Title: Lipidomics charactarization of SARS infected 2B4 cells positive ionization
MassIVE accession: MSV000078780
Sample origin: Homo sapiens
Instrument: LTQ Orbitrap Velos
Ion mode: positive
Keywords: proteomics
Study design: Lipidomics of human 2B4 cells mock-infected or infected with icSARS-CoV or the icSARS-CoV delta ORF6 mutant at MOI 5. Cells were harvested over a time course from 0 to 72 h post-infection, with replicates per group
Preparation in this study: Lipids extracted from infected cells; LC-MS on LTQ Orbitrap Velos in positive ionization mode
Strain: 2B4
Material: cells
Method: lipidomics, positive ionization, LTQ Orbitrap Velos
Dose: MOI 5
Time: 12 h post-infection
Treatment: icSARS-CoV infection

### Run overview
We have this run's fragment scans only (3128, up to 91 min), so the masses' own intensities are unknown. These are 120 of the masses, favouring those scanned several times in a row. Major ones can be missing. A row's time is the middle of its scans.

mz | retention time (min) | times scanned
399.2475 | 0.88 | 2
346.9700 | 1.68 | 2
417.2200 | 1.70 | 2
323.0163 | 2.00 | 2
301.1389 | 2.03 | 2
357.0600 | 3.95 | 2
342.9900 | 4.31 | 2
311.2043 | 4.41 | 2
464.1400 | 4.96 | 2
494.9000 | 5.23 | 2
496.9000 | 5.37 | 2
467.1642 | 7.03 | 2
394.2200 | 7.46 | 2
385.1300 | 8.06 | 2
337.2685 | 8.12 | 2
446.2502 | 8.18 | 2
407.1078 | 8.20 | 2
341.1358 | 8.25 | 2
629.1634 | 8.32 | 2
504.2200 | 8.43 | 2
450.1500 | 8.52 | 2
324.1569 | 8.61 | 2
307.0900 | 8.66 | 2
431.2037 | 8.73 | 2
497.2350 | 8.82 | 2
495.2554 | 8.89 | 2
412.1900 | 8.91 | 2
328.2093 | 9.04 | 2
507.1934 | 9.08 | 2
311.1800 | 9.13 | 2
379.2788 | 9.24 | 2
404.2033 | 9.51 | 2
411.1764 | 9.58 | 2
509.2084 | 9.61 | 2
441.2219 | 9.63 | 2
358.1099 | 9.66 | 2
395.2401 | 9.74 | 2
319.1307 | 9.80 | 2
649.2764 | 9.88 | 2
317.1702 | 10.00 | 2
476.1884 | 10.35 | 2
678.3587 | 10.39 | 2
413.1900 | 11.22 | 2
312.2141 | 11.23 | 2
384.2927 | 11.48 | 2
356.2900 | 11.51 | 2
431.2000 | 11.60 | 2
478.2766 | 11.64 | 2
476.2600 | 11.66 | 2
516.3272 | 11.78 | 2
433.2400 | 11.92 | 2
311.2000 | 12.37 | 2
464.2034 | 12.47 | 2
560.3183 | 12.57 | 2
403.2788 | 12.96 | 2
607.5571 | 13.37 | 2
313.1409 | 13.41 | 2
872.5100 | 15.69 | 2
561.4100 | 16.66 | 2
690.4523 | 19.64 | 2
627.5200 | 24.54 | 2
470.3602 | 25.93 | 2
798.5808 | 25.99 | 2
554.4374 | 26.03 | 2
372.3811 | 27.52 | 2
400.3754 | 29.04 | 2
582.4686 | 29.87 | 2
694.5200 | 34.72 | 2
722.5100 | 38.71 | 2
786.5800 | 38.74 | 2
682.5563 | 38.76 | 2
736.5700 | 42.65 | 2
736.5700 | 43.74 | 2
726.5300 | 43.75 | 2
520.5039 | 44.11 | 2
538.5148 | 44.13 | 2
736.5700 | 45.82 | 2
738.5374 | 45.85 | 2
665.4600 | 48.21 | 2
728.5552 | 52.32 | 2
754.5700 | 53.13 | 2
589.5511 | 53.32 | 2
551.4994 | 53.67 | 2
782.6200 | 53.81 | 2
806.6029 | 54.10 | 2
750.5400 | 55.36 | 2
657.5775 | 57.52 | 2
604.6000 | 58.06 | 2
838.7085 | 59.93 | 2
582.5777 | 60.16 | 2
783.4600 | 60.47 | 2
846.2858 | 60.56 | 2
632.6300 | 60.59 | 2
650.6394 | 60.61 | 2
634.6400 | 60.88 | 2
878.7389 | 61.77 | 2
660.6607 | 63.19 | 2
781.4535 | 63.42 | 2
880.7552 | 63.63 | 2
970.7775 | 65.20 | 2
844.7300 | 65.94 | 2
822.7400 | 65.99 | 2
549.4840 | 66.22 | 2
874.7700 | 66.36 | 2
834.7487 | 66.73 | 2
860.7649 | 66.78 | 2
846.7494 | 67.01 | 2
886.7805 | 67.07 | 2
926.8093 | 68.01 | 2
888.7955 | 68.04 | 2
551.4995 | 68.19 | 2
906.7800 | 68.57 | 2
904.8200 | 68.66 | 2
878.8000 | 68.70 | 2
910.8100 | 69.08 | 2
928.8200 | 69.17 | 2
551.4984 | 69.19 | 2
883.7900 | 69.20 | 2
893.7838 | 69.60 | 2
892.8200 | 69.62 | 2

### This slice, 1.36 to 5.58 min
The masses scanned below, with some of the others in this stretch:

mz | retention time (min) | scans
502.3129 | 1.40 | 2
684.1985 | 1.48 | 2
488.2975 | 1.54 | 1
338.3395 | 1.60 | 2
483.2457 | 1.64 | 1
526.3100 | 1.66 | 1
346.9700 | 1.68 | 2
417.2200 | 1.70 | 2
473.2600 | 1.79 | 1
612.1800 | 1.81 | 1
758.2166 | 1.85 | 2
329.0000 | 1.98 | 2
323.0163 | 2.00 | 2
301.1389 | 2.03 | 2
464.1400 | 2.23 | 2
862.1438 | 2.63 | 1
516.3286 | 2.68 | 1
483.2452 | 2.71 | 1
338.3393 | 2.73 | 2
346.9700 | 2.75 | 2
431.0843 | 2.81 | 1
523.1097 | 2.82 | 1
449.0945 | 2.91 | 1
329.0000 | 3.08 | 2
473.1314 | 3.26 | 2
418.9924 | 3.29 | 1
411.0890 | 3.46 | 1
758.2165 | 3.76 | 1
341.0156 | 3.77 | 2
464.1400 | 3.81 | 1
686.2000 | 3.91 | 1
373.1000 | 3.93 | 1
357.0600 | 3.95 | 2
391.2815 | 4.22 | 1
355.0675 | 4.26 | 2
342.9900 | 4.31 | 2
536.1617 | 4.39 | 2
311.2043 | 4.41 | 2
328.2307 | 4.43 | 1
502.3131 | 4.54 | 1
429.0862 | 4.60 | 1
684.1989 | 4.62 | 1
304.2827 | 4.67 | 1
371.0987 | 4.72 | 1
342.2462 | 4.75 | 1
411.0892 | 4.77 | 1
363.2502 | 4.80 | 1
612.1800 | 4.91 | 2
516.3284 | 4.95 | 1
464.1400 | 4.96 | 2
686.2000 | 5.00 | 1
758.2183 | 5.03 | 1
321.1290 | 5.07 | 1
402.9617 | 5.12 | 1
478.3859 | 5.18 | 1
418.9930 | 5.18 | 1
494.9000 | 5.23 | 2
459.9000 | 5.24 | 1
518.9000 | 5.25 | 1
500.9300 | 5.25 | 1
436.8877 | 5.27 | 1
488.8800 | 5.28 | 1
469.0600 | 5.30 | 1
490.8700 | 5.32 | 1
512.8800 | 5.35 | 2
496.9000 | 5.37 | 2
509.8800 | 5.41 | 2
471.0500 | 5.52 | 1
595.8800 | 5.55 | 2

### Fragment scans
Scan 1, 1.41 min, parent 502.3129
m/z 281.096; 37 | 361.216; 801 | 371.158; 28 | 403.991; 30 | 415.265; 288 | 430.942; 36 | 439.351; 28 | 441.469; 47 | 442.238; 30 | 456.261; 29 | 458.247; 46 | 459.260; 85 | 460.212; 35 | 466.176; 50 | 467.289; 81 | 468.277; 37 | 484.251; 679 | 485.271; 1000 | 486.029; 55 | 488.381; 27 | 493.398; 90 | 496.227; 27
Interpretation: Tentative composition C29H44NO6+. This scan alone may not settle the call. Some main peaks are unassigned, so the spectrum may be mixed.

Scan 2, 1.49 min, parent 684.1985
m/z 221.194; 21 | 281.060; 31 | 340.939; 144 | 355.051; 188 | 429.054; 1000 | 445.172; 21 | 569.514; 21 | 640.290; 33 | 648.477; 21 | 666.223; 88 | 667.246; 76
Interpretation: Reads as siloxane background ion. This scan alone may not settle the call.

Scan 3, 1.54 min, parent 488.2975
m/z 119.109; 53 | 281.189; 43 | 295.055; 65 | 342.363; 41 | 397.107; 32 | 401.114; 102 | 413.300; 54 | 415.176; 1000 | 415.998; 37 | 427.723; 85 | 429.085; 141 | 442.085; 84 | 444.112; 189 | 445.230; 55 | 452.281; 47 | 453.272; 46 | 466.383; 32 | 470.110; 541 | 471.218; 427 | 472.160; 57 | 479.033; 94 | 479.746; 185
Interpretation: Tentative composition C28H42NO6+. This scan alone may not settle the call. Some main peaks are unassigned, so the spectrum may be mixed.

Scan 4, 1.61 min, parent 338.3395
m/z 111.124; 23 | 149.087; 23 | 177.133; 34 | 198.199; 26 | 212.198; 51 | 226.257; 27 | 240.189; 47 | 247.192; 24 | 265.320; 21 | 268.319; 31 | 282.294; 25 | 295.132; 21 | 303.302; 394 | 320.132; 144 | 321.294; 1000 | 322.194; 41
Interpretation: The ion is C22H44NO+. This scan alone may not settle the call. Some main peaks are unassigned, so the spectrum may be mixed.

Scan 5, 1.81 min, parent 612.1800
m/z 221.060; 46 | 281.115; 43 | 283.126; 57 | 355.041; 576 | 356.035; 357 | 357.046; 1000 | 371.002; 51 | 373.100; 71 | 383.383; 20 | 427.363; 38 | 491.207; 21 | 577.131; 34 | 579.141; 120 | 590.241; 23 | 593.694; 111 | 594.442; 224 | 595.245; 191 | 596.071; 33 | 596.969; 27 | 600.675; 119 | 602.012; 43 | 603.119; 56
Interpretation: Reads as siloxane background ion. This scan alone may not settle the call.

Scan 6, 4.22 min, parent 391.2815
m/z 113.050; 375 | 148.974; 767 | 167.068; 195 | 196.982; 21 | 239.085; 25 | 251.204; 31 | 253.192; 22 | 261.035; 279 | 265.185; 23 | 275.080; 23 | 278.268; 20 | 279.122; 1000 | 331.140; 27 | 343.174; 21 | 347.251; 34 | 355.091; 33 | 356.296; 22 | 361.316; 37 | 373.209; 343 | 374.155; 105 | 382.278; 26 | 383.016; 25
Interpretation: Tentative composition C24H39O4+. This scan alone may not settle the call. Some main peaks are unassigned, so the spectrum may be mixed.

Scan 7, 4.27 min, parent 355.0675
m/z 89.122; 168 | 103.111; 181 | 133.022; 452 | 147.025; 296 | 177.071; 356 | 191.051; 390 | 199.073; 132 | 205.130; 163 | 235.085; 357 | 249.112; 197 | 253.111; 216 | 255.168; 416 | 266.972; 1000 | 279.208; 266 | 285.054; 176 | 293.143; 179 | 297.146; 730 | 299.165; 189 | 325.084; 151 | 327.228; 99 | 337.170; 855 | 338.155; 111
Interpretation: Reads as siloxane background ion. This scan alone may not settle the call.

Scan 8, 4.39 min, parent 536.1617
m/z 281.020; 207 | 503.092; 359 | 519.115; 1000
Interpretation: Reads as siloxane background ion. This scan alone may not settle the call.

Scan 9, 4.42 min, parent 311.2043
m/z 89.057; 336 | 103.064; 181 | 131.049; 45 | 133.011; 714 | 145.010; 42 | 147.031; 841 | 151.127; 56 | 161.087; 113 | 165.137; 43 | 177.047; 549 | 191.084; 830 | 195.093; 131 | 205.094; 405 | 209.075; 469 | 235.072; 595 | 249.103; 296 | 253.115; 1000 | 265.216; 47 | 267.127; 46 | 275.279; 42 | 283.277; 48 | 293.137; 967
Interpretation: Tentative composition C14H31O7+. This scan alone may not settle the call. Some main peaks are unassigned, so the spectrum may be mixed.

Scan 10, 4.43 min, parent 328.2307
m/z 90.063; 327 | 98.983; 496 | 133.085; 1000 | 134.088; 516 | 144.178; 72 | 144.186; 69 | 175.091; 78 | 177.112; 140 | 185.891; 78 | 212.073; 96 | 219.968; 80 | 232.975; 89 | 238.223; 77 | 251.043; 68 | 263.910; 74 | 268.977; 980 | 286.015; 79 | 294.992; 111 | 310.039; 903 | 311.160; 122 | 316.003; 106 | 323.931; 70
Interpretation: Tentative composition C14H34NO7+. This ion alone may not settle the call.

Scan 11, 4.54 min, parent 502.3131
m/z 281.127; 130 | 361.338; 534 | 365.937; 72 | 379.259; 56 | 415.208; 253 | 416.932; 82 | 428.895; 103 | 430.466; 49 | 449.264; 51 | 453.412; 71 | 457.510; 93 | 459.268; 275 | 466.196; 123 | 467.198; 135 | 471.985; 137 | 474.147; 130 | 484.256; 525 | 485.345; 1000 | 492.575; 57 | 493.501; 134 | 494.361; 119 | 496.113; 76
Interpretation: Tentative composition C29H44NO6+. This scan alone may not settle the call. Some main peaks are unassigned, so the spectrum may be mixed.

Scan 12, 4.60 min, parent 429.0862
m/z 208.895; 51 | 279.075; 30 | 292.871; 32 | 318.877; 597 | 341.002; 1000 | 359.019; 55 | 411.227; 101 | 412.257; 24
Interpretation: Reads as siloxane background ion. This scan alone may not settle the call.

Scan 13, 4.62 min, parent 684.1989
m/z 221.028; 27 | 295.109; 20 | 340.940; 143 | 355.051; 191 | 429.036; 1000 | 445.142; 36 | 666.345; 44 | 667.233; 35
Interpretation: Reads as siloxane background ion. This scan alone may not settle the call.

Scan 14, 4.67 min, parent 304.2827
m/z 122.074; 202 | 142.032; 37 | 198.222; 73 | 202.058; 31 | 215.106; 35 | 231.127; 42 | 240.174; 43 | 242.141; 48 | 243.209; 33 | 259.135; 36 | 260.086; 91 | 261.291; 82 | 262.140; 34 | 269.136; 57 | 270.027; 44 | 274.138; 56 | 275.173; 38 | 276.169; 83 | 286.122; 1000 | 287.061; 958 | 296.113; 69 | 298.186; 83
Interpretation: The ion is C17H38NO3+. This scan alone may not settle the call. Some main peaks are unassigned, so the spectrum may be mixed.

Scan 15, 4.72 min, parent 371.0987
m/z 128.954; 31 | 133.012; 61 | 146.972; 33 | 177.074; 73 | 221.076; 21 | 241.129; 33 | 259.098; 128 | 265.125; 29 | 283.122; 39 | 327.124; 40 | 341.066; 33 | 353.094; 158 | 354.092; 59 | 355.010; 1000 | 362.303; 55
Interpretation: Reads as siloxane background ion. This scan alone may not settle the call.

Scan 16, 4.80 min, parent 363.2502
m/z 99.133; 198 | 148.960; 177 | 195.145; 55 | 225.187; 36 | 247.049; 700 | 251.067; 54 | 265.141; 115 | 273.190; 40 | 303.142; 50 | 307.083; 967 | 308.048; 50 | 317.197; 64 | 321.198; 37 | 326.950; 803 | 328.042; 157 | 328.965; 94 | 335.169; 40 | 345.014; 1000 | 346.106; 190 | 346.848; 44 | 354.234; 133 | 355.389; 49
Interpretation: Tentative composition C22H35O4+. Some main peaks are unassigned, so the spectrum may be mixed.

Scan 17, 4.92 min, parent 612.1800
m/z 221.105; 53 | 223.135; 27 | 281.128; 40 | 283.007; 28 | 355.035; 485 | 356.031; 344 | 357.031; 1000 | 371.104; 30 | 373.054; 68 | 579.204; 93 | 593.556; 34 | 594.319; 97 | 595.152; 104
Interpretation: Reads as siloxane background ion. This scan alone may not settle the call.

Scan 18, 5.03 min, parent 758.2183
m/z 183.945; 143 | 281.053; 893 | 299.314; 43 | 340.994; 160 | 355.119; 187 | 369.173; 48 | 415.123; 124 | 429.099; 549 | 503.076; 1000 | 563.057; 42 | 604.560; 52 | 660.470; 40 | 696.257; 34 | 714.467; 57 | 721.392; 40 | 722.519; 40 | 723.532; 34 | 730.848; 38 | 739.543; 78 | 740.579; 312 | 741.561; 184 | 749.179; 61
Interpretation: Reads as siloxane background ion. This scan alone may not settle the call.

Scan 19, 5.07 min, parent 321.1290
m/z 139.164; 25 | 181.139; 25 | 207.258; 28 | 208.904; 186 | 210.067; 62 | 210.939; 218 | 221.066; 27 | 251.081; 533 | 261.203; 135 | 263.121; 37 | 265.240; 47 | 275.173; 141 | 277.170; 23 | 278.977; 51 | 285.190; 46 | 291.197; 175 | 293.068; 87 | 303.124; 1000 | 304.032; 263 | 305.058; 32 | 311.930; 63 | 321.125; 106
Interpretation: Tentative composition C15H22NaO6+. This scan alone may not settle the call. Some main peaks are unassigned, so the spectrum may be mixed.

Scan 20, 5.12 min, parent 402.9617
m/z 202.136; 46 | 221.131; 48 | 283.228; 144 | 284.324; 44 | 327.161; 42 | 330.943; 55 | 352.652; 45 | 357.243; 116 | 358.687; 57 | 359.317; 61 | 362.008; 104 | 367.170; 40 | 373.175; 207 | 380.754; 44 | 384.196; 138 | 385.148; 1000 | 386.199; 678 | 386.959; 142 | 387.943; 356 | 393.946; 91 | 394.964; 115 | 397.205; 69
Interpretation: Reads as inorganic or metal-containing ion. This scan alone may not settle the call.

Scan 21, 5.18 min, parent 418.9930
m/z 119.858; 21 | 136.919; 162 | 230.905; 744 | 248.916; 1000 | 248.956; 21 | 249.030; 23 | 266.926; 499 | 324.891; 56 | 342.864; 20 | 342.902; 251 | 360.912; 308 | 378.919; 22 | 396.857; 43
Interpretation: Reads as inorganic or metal-containing ion.

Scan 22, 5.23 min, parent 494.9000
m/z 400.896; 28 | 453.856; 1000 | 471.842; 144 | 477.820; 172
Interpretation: Reads as inorganic or metal-containing ion.

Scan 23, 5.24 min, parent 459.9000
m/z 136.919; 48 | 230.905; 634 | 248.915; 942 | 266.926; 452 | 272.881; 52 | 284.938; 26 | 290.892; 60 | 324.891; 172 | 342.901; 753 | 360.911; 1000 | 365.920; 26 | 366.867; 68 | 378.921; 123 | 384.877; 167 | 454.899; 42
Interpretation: Reads as inorganic or metal-containing ion.

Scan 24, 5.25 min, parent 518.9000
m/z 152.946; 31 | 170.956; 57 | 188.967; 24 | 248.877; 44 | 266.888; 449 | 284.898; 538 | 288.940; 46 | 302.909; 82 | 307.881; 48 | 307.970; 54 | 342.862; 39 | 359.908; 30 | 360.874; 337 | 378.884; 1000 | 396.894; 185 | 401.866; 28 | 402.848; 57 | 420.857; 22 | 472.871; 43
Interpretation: Reads as inorganic or metal-containing ion.

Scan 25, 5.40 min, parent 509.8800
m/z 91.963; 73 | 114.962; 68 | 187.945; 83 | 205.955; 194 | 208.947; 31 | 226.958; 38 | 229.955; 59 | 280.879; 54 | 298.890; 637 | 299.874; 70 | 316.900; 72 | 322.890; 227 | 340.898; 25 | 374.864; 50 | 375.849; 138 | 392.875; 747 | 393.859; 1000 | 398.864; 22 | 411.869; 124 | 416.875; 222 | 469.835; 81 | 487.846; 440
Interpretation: Reads as inorganic or metal-containing ion.

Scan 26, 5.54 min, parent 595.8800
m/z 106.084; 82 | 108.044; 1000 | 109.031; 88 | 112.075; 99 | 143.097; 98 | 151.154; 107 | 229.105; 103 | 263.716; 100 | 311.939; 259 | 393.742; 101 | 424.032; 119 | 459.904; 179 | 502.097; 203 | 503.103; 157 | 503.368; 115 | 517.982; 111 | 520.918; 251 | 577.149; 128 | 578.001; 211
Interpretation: Reads as inorganic or metal-containing ion. This scan alone may not settle the call.

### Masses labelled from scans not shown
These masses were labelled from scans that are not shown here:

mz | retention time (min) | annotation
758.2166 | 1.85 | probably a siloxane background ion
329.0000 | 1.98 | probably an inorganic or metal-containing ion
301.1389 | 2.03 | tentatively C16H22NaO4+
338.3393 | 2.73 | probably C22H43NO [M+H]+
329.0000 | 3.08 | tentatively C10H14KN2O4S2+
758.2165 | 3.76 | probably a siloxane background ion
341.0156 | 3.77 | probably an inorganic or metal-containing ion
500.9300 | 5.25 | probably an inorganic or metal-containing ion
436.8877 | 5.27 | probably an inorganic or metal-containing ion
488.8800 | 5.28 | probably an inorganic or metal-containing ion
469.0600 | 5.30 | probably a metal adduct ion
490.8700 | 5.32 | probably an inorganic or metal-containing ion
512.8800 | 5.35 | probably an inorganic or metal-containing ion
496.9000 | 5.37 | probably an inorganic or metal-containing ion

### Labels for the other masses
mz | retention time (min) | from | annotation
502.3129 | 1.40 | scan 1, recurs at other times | tentatively C29H44NO6+ (the spectrum may be mixed) (perhaps background, or a peak's tail)
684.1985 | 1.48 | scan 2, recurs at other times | probably a siloxane background ion (perhaps background, or a peak's tail)
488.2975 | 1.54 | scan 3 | tentatively C28H42NO6+ (the spectrum may be mixed)
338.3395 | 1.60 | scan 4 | probably C22H44NO+ (the spectrum may be mixed)
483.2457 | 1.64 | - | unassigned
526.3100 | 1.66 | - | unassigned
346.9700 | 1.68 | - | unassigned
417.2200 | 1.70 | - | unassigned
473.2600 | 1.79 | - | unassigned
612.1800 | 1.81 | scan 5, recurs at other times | probably a siloxane background ion (perhaps background, or a peak's tail)
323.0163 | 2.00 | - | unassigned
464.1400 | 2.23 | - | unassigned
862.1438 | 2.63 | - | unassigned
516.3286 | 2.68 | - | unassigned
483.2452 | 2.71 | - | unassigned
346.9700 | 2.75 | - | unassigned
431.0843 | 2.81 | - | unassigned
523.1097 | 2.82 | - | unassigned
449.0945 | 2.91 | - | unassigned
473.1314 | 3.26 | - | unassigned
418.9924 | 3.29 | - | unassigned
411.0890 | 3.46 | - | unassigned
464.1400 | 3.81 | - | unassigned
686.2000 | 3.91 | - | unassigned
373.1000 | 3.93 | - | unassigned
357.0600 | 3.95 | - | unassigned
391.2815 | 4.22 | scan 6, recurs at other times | tentatively C24H39O4+ (the spectrum may be mixed) (perhaps background, or a peak's tail)
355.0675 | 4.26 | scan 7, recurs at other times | probably a siloxane background ion (perhaps background, or a peak's tail)
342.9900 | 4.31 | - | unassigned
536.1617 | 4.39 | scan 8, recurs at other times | probably a siloxane background ion (perhaps background, or a peak's tail)
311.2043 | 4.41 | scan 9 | tentatively C14H31O7+ (the spectrum may be mixed)
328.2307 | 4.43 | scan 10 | tentatively C14H34NO7+
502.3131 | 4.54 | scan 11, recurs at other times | tentatively C29H44NO6+ (the spectrum may be mixed) (perhaps background, or a peak's tail)
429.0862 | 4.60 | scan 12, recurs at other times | probably a siloxane background ion (perhaps background, or a peak's tail)
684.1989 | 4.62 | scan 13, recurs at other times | probably a siloxane background ion (perhaps background, or a peak's tail)
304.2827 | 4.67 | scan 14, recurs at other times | probably C17H38NO3+ (the spectrum may be mixed) (perhaps background, or a peak's tail)
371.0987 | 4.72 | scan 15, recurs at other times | probably a siloxane background ion (perhaps background, or a peak's tail)
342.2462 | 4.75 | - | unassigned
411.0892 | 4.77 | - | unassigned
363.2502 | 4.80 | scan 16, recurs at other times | tentatively C22H35O4+ (the spectrum may be mixed) (perhaps background, or a peak's tail)
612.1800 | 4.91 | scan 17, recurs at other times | probably a siloxane background ion (perhaps background, or a peak's tail)
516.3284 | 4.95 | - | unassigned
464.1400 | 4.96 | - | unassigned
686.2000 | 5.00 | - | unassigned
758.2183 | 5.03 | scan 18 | probably a siloxane background ion
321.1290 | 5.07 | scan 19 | tentatively C15H22NaO6+ (the spectrum may be mixed)
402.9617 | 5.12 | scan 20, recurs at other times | probably an inorganic or metal-containing ion (perhaps background, or a peak's tail)
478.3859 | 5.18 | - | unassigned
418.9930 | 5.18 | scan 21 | probably an inorganic or metal-containing ion
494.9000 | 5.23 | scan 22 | probably an inorganic or metal-containing ion
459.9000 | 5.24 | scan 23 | probably an inorganic or metal-containing ion
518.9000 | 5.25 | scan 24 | probably an inorganic or metal-containing ion
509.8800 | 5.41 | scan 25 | probably an inorganic or metal-containing ion
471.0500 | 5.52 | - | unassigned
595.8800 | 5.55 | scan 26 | probably an inorganic or metal-containing ion